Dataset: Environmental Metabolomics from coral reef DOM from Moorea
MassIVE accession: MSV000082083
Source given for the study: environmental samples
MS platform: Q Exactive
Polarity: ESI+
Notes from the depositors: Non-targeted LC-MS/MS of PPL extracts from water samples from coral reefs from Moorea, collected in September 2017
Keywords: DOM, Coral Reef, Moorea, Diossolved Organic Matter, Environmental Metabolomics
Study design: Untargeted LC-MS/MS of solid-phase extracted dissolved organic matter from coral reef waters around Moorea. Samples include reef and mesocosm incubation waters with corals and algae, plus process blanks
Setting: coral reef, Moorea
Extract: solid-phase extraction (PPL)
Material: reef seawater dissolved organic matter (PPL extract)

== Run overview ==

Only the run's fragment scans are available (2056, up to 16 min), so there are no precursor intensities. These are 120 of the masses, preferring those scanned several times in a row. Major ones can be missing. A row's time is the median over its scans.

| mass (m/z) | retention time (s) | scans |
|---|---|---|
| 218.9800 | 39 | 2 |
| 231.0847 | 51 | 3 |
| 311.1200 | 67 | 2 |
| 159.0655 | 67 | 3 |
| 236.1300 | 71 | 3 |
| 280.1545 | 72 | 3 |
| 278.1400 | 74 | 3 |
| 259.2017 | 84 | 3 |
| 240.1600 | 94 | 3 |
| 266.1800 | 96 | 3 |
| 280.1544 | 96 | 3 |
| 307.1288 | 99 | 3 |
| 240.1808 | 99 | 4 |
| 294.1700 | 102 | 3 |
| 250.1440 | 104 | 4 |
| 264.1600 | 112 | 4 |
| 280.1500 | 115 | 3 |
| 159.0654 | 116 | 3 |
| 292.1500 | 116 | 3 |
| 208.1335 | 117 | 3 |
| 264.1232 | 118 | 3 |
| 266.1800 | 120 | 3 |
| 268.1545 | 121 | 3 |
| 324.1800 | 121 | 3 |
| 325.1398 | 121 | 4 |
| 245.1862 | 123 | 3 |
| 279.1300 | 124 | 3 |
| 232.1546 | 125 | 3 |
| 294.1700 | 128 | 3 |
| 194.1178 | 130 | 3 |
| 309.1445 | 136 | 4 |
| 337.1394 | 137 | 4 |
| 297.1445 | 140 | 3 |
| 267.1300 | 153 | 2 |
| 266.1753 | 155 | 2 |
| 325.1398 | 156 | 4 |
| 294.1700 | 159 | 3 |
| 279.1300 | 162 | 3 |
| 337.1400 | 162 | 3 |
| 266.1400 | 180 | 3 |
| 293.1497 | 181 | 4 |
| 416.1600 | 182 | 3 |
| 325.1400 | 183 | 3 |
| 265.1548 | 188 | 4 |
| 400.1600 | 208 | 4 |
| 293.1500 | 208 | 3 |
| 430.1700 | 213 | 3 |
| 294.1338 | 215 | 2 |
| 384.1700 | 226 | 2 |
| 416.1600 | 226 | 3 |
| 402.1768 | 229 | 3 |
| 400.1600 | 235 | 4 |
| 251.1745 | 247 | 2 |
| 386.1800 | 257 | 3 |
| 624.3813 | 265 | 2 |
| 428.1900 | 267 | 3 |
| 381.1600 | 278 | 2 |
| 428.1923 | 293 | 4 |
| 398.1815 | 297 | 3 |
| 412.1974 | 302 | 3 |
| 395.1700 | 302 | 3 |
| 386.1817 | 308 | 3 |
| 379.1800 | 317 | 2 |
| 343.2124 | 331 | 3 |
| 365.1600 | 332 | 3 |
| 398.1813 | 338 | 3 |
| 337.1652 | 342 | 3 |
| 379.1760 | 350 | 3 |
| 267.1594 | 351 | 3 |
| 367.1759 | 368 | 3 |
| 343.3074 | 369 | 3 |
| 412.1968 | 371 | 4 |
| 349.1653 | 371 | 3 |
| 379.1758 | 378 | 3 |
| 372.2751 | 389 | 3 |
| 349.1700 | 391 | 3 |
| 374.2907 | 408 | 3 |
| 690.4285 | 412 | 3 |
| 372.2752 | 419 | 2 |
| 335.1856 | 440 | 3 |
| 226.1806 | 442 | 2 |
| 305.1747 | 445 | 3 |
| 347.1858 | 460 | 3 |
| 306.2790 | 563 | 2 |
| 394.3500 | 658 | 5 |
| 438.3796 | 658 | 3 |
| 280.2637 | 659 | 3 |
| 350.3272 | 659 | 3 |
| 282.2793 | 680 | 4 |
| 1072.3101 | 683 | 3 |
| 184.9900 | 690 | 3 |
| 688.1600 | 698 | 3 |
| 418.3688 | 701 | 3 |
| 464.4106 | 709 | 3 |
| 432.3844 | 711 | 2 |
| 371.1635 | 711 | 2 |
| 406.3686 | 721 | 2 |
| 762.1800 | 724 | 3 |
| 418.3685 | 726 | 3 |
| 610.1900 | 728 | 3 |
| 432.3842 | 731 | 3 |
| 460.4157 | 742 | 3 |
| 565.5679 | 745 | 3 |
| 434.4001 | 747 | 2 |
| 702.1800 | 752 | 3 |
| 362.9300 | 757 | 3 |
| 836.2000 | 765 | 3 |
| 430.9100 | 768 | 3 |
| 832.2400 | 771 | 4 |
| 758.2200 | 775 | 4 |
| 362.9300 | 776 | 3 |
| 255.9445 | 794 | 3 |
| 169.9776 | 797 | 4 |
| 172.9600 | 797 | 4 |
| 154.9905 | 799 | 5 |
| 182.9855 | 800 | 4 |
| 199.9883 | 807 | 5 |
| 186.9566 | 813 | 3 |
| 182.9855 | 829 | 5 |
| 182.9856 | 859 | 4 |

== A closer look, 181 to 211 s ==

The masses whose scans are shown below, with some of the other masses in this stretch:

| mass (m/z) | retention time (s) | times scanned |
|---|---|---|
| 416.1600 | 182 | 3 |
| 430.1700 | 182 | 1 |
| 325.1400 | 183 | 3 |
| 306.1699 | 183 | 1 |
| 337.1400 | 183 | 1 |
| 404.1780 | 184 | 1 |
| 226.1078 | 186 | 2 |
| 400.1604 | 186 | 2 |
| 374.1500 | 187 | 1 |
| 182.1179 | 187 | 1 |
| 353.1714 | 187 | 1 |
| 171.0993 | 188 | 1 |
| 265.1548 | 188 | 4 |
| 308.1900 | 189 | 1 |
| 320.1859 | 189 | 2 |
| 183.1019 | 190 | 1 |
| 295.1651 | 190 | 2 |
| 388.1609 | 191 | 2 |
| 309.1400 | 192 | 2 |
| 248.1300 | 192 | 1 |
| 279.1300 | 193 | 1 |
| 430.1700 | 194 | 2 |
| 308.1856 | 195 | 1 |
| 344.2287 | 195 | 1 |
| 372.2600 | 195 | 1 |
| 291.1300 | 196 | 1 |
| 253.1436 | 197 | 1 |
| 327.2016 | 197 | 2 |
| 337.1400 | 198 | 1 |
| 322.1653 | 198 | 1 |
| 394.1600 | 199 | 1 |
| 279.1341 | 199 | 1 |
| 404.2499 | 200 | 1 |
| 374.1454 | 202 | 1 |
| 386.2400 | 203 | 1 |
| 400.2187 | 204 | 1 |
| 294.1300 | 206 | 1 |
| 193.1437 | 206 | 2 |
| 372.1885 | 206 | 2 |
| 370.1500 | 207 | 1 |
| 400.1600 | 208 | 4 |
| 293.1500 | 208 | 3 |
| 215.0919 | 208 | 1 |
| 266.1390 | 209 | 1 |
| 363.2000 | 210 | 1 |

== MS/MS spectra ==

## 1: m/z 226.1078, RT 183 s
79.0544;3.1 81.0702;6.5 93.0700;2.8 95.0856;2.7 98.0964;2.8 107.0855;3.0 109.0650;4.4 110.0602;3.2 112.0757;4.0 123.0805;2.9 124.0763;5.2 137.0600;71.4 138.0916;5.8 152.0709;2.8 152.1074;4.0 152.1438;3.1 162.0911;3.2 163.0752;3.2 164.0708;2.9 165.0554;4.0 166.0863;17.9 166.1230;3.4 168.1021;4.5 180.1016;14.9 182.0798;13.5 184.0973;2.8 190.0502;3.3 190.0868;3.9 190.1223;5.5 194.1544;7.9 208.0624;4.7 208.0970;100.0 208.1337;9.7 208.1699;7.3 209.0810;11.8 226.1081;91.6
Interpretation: Likely formula C11H15NO4 ([M+H]+, ion C11H16NO4+). (p = 0.88).
Peak formulas, by exact mass: 81.0702 = C6H9+ (loss of C5H7NO4) | 109.0650 = C7H9O+ (loss of C4H7NO3) | 112.0757 = C6H10NO+ (loss of C5H6O3) | 124.0763 = C7H10NO+ (loss of C4H6O3) | 137.0600 = C8H9O2+ (loss of C3H7NO2) | 138.0916 = C8H12NO+ (loss of C3H4O3) | 166.0863 = C9H12NO2+ (loss of C2H4O2) | 168.1021 = C9H14NO2+ (loss of C2H2O2) | 180.1016 = C10H14NO2+ (loss of CH2O2) | 208.0970 = C11H14NO3+ (loss of H2O) | 209.0810 = C11H13O4+ (loss of NH3) | 226.1081 = C11H16NO4+ (precursor)

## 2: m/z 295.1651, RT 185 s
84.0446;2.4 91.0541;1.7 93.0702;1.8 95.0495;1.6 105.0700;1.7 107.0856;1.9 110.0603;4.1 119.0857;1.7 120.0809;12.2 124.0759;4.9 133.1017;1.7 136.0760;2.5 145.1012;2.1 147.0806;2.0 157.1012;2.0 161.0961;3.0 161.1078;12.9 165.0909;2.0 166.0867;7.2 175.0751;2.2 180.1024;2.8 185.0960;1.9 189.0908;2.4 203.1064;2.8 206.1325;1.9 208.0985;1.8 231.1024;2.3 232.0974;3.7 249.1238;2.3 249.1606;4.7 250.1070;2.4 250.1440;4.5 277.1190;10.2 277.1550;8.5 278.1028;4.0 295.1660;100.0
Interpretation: Composition C15H23N2O4+; not identified further. (p = 0.91).
Peak formulas, by exact mass: 84.0446 = C4H6NO+ | 91.0541 = C7H7+ | 93.0702 = C7H9+ | 95.0495 = C6H7O+ | 105.0700 = C8H9+ (loss of C7H14N2O4) | 107.0856 = C8H11+ (loss of C7H12N2O4) | 110.0603 = C6H8NO+ (loss of C9H15NO3) | 119.0857 = C9H11+ (loss of C6H12N2O4) | 120.0809 = C8H10N+ (loss of C7H13NO4) | 124.0759 = C7H10NO+ (loss of C8H13NO3) | 133.1017 = C10H13+ (loss of C5H10N2O4) | 136.0760 = C8H10NO+ (loss of C7H13NO3) | 145.1012 = C11H13+ (loss of C4H10N2O4) | 147.0806 = C10H11O+ (loss of C5H12N2O3) | 157.1012 = C12H13+ (loss of C3H10N2O4) | 161.0961 = C11H13O+ (loss of C4H10N2O3) | 161.1078 = C10H13N2+ (loss of C5H10O4) | 165.0909 = C10H13O2+ (loss of C5H10N2O2) | 166.0867 = C9H12NO2+ (loss of C6H11NO2) | 175.0751 = C11H11O2+ (loss of C4H12N2O2) | 180.1024 = C10H14NO2+ (loss of C5H9NO2) | 185.0960 = C13H13O+ | 189.0908 = C12H13O2+ (loss of C3H10N2O2) | 203.1064 = C13H15O2+ (loss of C2H8N2O2) | 231.1024 = C14H15O3+ | 232.0974 = C13H14NO3+ | 249.1238 = C13H17N2O3+ (loss of C2H6O) | 249.1606 = C14H21N2O2+ (loss of CH2O2) | 250.1070 = C13H16NO4+ (loss of C2H7N) | 250.1440 = C14H20NO3+ (loss of CH3NO) | 277.1550 = C15H21N2O3+ (loss of H2O) | 295.1660 = C15H23N2O4+ (precursor)

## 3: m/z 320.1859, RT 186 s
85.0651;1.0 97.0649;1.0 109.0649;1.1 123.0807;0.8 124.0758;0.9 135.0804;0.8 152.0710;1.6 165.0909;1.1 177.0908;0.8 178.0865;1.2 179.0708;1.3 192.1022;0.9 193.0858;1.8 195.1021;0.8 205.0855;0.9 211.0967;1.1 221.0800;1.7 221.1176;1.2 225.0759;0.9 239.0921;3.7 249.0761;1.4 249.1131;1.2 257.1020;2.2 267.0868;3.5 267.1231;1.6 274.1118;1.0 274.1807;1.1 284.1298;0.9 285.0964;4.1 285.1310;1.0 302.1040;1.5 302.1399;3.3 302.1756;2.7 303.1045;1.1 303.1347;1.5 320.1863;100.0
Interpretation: Composition C18H26NO4+; not identified further. A better scan would help confirm this.

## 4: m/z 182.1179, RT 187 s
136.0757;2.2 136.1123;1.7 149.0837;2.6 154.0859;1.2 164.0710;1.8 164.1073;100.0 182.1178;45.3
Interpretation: Likely formula C10H15NO2 ([M+H]+, ion C10H16NO2+). (p = 0.98).
Peak formulas, by exact mass: 164.1073 = C10H14NO+ (loss of H2O) | 182.1178 = C10H16NO2+ (precursor)

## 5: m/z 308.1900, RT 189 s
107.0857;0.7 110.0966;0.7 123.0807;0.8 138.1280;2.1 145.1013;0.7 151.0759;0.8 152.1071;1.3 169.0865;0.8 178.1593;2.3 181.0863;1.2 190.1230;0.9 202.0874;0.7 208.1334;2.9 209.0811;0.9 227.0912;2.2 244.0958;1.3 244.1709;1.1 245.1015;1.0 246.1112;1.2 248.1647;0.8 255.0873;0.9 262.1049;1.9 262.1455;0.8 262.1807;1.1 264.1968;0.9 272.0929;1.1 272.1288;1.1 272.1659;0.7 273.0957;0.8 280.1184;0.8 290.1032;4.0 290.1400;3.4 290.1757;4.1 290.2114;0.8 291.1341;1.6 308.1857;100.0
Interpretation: Probably not a sample metabolite as such: calcium adduct ion, CaC16H30NO2+. (p = 0.53)

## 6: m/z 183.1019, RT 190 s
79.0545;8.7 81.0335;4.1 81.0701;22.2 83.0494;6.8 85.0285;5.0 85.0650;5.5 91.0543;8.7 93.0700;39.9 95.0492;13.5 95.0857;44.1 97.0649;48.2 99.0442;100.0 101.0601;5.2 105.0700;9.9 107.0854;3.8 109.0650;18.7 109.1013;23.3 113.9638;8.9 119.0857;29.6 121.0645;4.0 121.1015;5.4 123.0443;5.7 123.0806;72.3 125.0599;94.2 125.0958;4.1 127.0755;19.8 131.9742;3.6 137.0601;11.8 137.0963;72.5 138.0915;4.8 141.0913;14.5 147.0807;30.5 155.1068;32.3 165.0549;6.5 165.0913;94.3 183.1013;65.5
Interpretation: Composition C10H15O3+; not identified further. (p = 1.00).
Peak formulas, by exact mass: 79.0545 = C6H7+ (loss of C4H8O3) | 81.0335 = C5H5O+ (loss of C5H10O2) | 81.0701 = C6H9+ (loss of C4H6O3) | 83.0494 = C5H7O+ (loss of C5H8O2) | 85.0285 = C4H5O2+ (loss of C6H10O) | 85.0650 = C5H9O+ (loss of C5H6O2) | 91.0543 = C7H7+ (loss of C3H8O3) | 93.0700 = C7H9+ (loss of C3H6O3) | 95.0492 = C6H7O+ (loss of C4H8O2) | 95.0857 = C7H11+ (loss of C3H4O3) | 97.0649 = C6H9O+ (loss of C4H6O2) | 99.0442 = C5H7O2+ (loss of C5H8O) | 101.0601 = C5H9O2+ (loss of C5H6O) | 105.0700 = C8H9+ (loss of C2H6O3) | 109.0650 = C7H9O+ (loss of C3H6O2) | 109.1013 = C8H13+ (loss of C2H2O3) | 119.0857 = C9H11+ (loss of CH2O2 + H2O) | 121.0645 = C8H9O+ (loss of C2H6O2) | 121.1015 = C9H13+ (loss of CH2O3) | 123.0443 = C7H7O2+ (loss of C3H8O) | 123.0806 = C8H11O+ (loss of C2H4O2) | 125.0599 = C7H9O2+ (loss of C3H6O) | 125.0958 = C8H13O+ (loss of C2H2O2) | 127.0755 = C7H11O2+ (loss of C3H4O) | 137.0601 = C8H9O2+ (loss of C2H6O) | 137.0963 = C9H13O+ (loss of CH2O2) | 141.0913 = C8H13O2+ (loss of C2H2O) | 147.0807 = C10H11O+ (loss of 2 H2O) | 155.1068 = C9H15O2+ (loss of CO) | 165.0913 = C10H13O2+ (loss of H2O) | 183.1013 = C10H15O3+ (precursor)

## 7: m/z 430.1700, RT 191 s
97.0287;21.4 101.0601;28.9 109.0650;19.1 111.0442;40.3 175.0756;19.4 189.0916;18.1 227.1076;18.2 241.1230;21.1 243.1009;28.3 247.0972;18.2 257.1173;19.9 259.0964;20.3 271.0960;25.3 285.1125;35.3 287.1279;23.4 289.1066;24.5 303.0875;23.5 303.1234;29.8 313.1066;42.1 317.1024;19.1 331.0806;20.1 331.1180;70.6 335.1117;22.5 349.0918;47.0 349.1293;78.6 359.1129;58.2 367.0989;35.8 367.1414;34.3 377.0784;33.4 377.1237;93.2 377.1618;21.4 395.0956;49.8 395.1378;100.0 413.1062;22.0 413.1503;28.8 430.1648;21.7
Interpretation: Likely formula C19H24O10 ([M+NH4]+, ion C19H28NO10+). (p = 0.97).
Peak formulas, by exact mass: 97.0287 = C5H5O2+ | 101.0601 = C5H9O2+ | 109.0650 = C7H9O+ | 111.0442 = C6H7O2+ | 175.0756 = C11H11O2+ | 189.0916 = C12H13O2+ | 227.1076 = C15H15O2+ | 241.1230 = C16H17O2+ | 247.0972 = C14H15O4+ (loss of C5H13NO6) | 257.1173 = C16H17O3+ | 271.0960 = C16H15O4+ | 285.1125 = C17H17O4+ | 287.1279 = C17H19O4+ | 289.1066 = C16H17O5+ | 303.0875 = C16H15O6+ | 303.1234 = C17H19O5+ | 313.1066 = C18H17O5+ | 317.1024 = C17H17O6+ | 331.1180 = C18H19O6+ | 349.0918 = C17H17O8+ | 349.1293 = C18H21O7+ | 359.1129 = C19H19O7+ | 377.1237 = C19H21O8+ (loss of 2 H2O + NH3)

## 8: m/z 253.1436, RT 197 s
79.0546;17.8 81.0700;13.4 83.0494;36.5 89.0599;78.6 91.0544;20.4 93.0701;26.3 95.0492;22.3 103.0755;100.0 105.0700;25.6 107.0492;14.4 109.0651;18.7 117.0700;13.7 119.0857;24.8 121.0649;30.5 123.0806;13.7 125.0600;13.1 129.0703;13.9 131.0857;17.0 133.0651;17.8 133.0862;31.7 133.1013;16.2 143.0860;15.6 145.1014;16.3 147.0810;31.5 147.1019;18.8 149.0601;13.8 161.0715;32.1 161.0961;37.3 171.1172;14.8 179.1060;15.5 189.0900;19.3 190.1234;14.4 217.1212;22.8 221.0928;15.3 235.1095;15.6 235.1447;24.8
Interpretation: Tentative composition C14H21O4+. (p = 0.88).
Peak formulas, by exact mass: 79.0546 = C6H7+ (loss of C8H14O4) | 81.0700 = C6H9+ (loss of C8H12O4) | 83.0494 = C5H7O+ (loss of C9H14O3) | 91.0544 = C7H7+ (loss of C7H14O4) | 93.0701 = C7H9+ (loss of C7H12O4) | 95.0492 = C6H7O+ (loss of C8H14O3) | 103.0755 = C5H11O2+ (loss of C9H10O2) | 105.0700 = C8H9+ (loss of C6H12O4) | 107.0492 = C7H7O+ (loss of C7H14O3) | 109.0651 = C7H9O+ (loss of C7H12O3) | 117.0700 = C9H9+ (loss of C5H12O4) | 119.0857 = C9H11+ (loss of C5H10O4) | 121.0649 = C8H9O+ (loss of C6H12O3) | 123.0806 = C8H11O+ (loss of C6H10O3) | 125.0600 = C7H9O2+ (loss of C7H12O2) | 129.0703 = C10H9+ | 131.0857 = C10H11+ (loss of C4H10O4) | 133.0651 = C9H9O+ (loss of C5H12O3) | 133.1013 = C10H13+ (loss of C4H8O4) | 143.0860 = C11H11+ | 145.1014 = C11H13+ (loss of C3H8O4) | 147.0810 = C10H11O+ (loss of C4H10O3) | 147.1019 = C7H15O3+ (loss of C7H6O) | 149.0601 = C9H9O2+ (loss of C5H12O2) | 161.0961 = C11H13O+ (loss of C3H8O3) | 171.1172 = C13H15+ | 179.1060 = C11H15O2+ (loss of C3H6O2)

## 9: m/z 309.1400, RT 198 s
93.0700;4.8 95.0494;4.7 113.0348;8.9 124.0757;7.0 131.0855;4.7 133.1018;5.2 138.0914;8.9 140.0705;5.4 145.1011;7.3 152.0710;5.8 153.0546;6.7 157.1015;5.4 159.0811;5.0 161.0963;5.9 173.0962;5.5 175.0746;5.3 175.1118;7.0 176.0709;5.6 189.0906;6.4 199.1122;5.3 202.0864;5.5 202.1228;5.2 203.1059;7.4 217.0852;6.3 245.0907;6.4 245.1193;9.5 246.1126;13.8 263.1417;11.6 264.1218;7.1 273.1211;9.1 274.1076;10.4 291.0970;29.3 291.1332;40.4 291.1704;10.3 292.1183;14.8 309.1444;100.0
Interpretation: Probably not a sample metabolite as such: calcium adduct ion, CaC10H27N3O3S+. (p = 0.60)

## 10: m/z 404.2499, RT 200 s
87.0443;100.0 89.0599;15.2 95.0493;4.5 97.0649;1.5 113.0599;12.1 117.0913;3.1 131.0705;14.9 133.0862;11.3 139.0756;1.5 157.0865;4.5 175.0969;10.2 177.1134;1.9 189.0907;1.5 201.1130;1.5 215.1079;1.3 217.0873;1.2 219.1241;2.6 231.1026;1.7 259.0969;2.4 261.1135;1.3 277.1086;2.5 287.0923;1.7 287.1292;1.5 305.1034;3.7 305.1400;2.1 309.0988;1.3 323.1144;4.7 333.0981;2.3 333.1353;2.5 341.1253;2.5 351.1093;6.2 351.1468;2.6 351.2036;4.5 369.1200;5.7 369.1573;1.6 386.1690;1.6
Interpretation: Composition C16H38NO10+; not identified further. This ion alone may not settle the call. (p = 0.92).
Peak formulas, by exact mass: 87.0443 = C4H7O2+ | 89.0599 = C4H9O2+ | 95.0493 = C6H7O+ | 113.0599 = C6H9O2+ | 131.0705 = C6H11O3+ | 133.0862 = C6H13O3+ | 157.0865 = C8H13O3+ | 175.0969 = C8H15O4+

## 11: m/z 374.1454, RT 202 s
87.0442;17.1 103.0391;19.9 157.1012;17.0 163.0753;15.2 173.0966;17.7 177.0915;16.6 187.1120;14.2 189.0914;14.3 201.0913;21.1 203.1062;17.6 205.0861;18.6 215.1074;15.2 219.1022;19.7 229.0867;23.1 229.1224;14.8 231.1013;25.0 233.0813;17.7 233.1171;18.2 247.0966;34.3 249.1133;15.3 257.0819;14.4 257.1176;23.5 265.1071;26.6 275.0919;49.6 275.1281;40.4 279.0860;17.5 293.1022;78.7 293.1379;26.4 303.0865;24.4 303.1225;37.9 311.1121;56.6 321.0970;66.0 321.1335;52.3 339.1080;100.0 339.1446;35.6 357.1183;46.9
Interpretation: Likely formula C16H20O9 ([M+NH4]+, ion C16H24NO9+). (p = 0.98).
Peak formulas, by exact mass: 87.0442 = C4H7O2+ | 103.0391 = C4H7O3+ | 157.1012 = C12H13+ | 163.0753 = C10H11O2+ | 173.0966 = C12H13O+ | 177.0915 = C11H13O2+ (loss of C5H11NO7) | 187.1120 = C13H15O+ (loss of C3H9NO8) | 189.0914 = C12H13O2+ (loss of C4H11NO7) | 201.0913 = C13H13O2+ | 203.1062 = C13H15O2+ (loss of C3H9NO7) | 205.0861 = C12H13O3+ (loss of C4H11NO6) | 215.1074 = C14H15O2+ | 219.1022 = C13H15O3+ (loss of C3H9NO6) | 229.0867 = C14H13O3+ | 229.1224 = C15H17O2+ | 231.1013 = C14H15O3+ | 233.0813 = C13H13O4+ | 233.1171 = C14H17O3+ (loss of C2H7NO6) | 247.0966 = C14H15O4+ | 249.1133 = C14H17O4+ (loss of C2H7NO5) | 257.0819 = C15H13O4+ | 265.1071 = C14H17O5+ (loss of C2H7NO4) | 275.0919 = C15H15O5+ | 279.0860 = C14H15O6+ | 293.1022 = C15H17O6+ | 303.0865 = C16H15O6+ | 311.1121 = C15H19O7+ (loss of CH5NO2) | 321.0970 = C16H17O7+ (loss of 2 H2O + NH3) | 339.1080 = C16H19O8+ (loss of H2O + NH3) | 357.1183 = C16H21O9+ (loss of NH3)

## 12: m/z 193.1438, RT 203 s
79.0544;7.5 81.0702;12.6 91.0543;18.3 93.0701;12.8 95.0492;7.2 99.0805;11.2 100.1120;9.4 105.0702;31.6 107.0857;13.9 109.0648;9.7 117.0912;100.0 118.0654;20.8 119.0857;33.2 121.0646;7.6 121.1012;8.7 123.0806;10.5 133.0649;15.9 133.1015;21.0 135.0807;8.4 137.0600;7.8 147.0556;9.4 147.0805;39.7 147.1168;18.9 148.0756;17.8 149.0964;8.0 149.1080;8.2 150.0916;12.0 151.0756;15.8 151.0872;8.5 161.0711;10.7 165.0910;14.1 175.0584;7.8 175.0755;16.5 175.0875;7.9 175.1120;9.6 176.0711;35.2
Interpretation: Small ions: 118.0654 C8H8N+, 117.0912 C6H13O2+, 100.1120 C6H14N+.

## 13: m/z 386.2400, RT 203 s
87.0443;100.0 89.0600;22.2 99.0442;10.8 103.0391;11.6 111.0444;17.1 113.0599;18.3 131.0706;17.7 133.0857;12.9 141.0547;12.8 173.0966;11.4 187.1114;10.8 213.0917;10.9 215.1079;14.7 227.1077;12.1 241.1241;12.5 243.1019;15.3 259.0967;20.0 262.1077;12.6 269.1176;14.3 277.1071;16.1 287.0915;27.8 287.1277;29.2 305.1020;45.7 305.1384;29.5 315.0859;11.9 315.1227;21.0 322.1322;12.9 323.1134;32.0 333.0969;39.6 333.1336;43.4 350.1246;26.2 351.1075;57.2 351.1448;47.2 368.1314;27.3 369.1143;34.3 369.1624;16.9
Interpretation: Likely formula C16H32O9 ([M+NH4]+, ion C16H36NO9+). Some main peaks are unassigned, so the spectrum may be mixed.

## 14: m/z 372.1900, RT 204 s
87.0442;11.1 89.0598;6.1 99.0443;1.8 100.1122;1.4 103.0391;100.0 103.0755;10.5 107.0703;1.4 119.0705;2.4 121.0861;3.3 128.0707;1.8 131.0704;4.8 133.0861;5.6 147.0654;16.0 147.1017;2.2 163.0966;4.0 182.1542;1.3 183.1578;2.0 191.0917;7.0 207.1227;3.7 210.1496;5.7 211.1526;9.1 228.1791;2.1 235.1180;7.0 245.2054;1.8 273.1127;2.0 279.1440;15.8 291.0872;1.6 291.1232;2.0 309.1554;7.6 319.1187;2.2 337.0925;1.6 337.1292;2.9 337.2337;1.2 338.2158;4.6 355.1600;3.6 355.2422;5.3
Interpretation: Small ions: 147.0654 C6H11O4+, 133.0861 C6H13O3+, 103.0755 C5H11O2+, 103.0391 C4H7O3+, 89.0598 C4H9O2+, 87.0442 C4H7O2+. Candidate ion formulas, none certain: C18H27N3NaO4+, score 0.09.

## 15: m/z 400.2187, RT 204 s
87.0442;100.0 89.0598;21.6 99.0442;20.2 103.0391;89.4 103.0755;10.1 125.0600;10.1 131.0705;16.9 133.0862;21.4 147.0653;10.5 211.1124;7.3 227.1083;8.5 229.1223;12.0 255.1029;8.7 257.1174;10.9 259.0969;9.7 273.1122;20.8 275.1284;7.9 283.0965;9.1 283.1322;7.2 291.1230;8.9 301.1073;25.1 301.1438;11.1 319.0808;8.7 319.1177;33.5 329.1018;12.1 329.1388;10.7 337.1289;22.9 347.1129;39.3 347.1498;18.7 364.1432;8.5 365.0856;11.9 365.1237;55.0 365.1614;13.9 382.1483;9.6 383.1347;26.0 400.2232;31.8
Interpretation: Likely formula C16H30O10 ([M+NH4]+, ion C16H34NO10+).

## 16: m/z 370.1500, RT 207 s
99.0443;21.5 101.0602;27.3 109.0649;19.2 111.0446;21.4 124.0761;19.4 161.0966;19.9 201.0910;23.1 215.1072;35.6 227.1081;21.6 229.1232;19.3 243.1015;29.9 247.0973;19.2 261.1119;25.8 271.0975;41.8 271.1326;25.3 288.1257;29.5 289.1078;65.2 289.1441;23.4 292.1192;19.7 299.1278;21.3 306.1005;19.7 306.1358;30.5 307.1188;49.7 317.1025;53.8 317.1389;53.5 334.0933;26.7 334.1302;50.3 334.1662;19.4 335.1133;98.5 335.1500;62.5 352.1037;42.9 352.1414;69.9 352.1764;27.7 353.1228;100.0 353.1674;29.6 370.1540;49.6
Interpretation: Composition C17H24NO8+; not identified further. (p = 1.00).
Peak formulas, by exact mass: 99.0443 = C5H7O2+ | 101.0602 = C5H9O2+ | 109.0649 = C7H9O+ | 111.0446 = C6H7O2+ | 161.0966 = C11H13O+ | 201.0910 = C13H13O2+ (loss of C4H11NO6) | 215.1072 = C14H15O2+ (loss of C3H9NO6) | 229.1232 = C15H17O2+ (loss of C2H7NO6) | 243.1015 = C15H15O3+ | 247.0973 = C14H15O4+ (loss of C3H9NO4) | 261.1119 = C15H17O4+ (loss of C2H7NO4) | 271.0975 = C16H15O4+ | 289.1078 = C16H17O5+ | 292.1192 = C15H18NO5+ (loss of C2H6O3) | 307.1188 = C16H19O6+ (loss of CH5NO2) | 317.1025 = C17H17O6+ (loss of 2 H2O + NH3) | 335.1133 = C17H19O7+ (loss of H2O + NH3) | 353.1228 = C17H21O8+ (loss of NH3) | 370.1540 = C17H24NO8+ (precursor)

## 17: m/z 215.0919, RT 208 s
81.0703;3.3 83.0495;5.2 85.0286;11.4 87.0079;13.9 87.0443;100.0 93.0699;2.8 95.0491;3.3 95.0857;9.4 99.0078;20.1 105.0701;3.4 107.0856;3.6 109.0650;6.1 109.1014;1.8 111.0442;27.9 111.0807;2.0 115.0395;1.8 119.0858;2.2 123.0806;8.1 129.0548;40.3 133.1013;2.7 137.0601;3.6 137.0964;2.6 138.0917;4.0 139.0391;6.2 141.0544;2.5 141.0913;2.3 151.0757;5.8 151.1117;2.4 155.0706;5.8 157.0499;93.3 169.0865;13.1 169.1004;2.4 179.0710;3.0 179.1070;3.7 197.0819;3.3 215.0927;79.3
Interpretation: Likely formula C10H14O5 ([M+H]+, ion C10H15O5+). (p = 0.77).
Peak formulas, by exact mass: 83.0495 = C5H7O+ (loss of C5H8O4) | 85.0286 = C4H5O2+ (loss of C6H10O3) | 87.0079 = C3H3O3+ (loss of C7H12O2) | 87.0443 = C4H7O2+ (loss of C6H8O3) | 95.0857 = C7H11+ (loss of C3H4O5) | 99.0078 = C4H3O3+ (loss of C6H12O2) | 109.0650 = C7H9O+ (loss of C3H6O4) | 111.0442 = C6H7O2+ (loss of C4H8O3) | 123.0806 = C8H11O+ (loss of C2H4O4) | 129.0548 = C6H9O3+ (loss of C4H6O2) | 139.0391 = C7H7O3+ (loss of C3H8O2) | 151.0757 = C9H11O2+ (loss of CH2O2 + H2O) | 155.0706 = C8H11O3+ (loss of C2H4O2) | 157.0499 = C7H9O4+ (loss of C3H6O) | 169.0865 = C9H13O3+ (loss of CH2O2) | 215.0927 = C10H15O5+ (precursor)

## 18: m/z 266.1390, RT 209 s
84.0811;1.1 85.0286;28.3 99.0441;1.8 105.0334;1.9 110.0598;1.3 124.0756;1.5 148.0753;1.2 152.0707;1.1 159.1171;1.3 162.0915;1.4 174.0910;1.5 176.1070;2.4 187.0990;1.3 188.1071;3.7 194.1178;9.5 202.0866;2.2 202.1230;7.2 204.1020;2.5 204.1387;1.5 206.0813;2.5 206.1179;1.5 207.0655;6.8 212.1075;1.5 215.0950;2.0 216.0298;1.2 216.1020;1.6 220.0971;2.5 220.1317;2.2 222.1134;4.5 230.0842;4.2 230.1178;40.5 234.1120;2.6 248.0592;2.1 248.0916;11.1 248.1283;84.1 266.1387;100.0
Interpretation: Composition C14H20NO4+; not identified further. (p = 1.00).
Peak formulas, by exact mass: 85.0286 = C4H5O2+ (loss of C10H15NO2) | 188.1071 = C12H14NO+ (loss of C2H6O3) | 194.1178 = C11H16NO2+ (loss of C3H4O2) | 202.1230 = C13H16NO+ (loss of CH2O2 + H2O) | 207.0655 = C11H11O4+ (loss of C3H9N) | 222.1134 = C12H16NO3+ (loss of C2H4O) | 230.1178 = C14H16NO2+ (loss of 2 H2O) | 248.1283 = C14H18NO3+ (loss of H2O) | 266.1387 = C14H20NO4+ (precursor)

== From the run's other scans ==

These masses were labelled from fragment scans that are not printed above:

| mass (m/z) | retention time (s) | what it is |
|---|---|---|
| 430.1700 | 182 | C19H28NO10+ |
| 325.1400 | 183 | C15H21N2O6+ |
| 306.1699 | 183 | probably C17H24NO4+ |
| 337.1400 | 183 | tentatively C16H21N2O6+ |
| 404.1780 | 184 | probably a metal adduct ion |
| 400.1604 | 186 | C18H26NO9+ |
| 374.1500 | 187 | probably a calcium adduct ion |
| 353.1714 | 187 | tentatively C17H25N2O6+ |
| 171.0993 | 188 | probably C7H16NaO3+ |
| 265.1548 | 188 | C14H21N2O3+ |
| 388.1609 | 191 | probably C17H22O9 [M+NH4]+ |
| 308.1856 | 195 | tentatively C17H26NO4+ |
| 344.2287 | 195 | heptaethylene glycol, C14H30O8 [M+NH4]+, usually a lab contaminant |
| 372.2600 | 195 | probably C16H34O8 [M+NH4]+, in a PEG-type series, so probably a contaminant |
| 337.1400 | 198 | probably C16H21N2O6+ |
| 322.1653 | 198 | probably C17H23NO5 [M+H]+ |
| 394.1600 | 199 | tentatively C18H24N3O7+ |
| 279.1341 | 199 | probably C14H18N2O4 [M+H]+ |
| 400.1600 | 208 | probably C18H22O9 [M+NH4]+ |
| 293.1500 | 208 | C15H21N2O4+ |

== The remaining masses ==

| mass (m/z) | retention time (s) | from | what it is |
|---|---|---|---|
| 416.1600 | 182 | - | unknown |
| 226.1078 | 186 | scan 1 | probably C11H15NO4 [M+H]+ |
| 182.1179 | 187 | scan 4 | probably C10H15NO2 [M+H]+ |
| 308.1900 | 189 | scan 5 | probably a calcium adduct ion |
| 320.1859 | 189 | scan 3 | probably C18H26NO4+ |
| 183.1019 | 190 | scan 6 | C10H15O3+ |
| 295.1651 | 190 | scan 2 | C15H23N2O4+ |
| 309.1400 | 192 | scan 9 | probably a calcium adduct ion |
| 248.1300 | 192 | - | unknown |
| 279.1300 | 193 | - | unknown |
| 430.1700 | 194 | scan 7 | probably C19H24O10 [M+NH4]+ |
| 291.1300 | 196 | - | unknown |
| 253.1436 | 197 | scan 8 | tentatively C14H21O4+ |
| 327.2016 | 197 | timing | probably [M+H]+ of the molecule that gives 344.2287 (heptaethylene glycol), usually a lab contaminant |
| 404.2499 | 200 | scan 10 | probably C16H38NO10+, in a PEG-type series, so probably a contaminant |
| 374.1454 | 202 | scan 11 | probably C16H20O9 [M+NH4]+ |
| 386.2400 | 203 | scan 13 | probably C16H32O9 [M+NH4]+ (the spectrum may be mixed) |
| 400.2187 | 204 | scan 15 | probably C16H30O10 [M+NH4]+, in a PEG-type series, so probably a contaminant |
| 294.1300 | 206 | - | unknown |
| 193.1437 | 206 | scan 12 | unknown |
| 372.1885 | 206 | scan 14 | unknown |
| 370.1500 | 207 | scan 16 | C17H24NO8+ |
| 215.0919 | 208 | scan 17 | probably C10H14O5 [M+H]+ |
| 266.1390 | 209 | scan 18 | C14H20NO4+ |
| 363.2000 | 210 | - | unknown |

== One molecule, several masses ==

- At 195 s, 2 masses probably come from one molecule, heptaethylene glycol (C14H30O8), usually a lab contaminant: 344.2287 [M+NH4]+ and 327.2016 [M+H]+.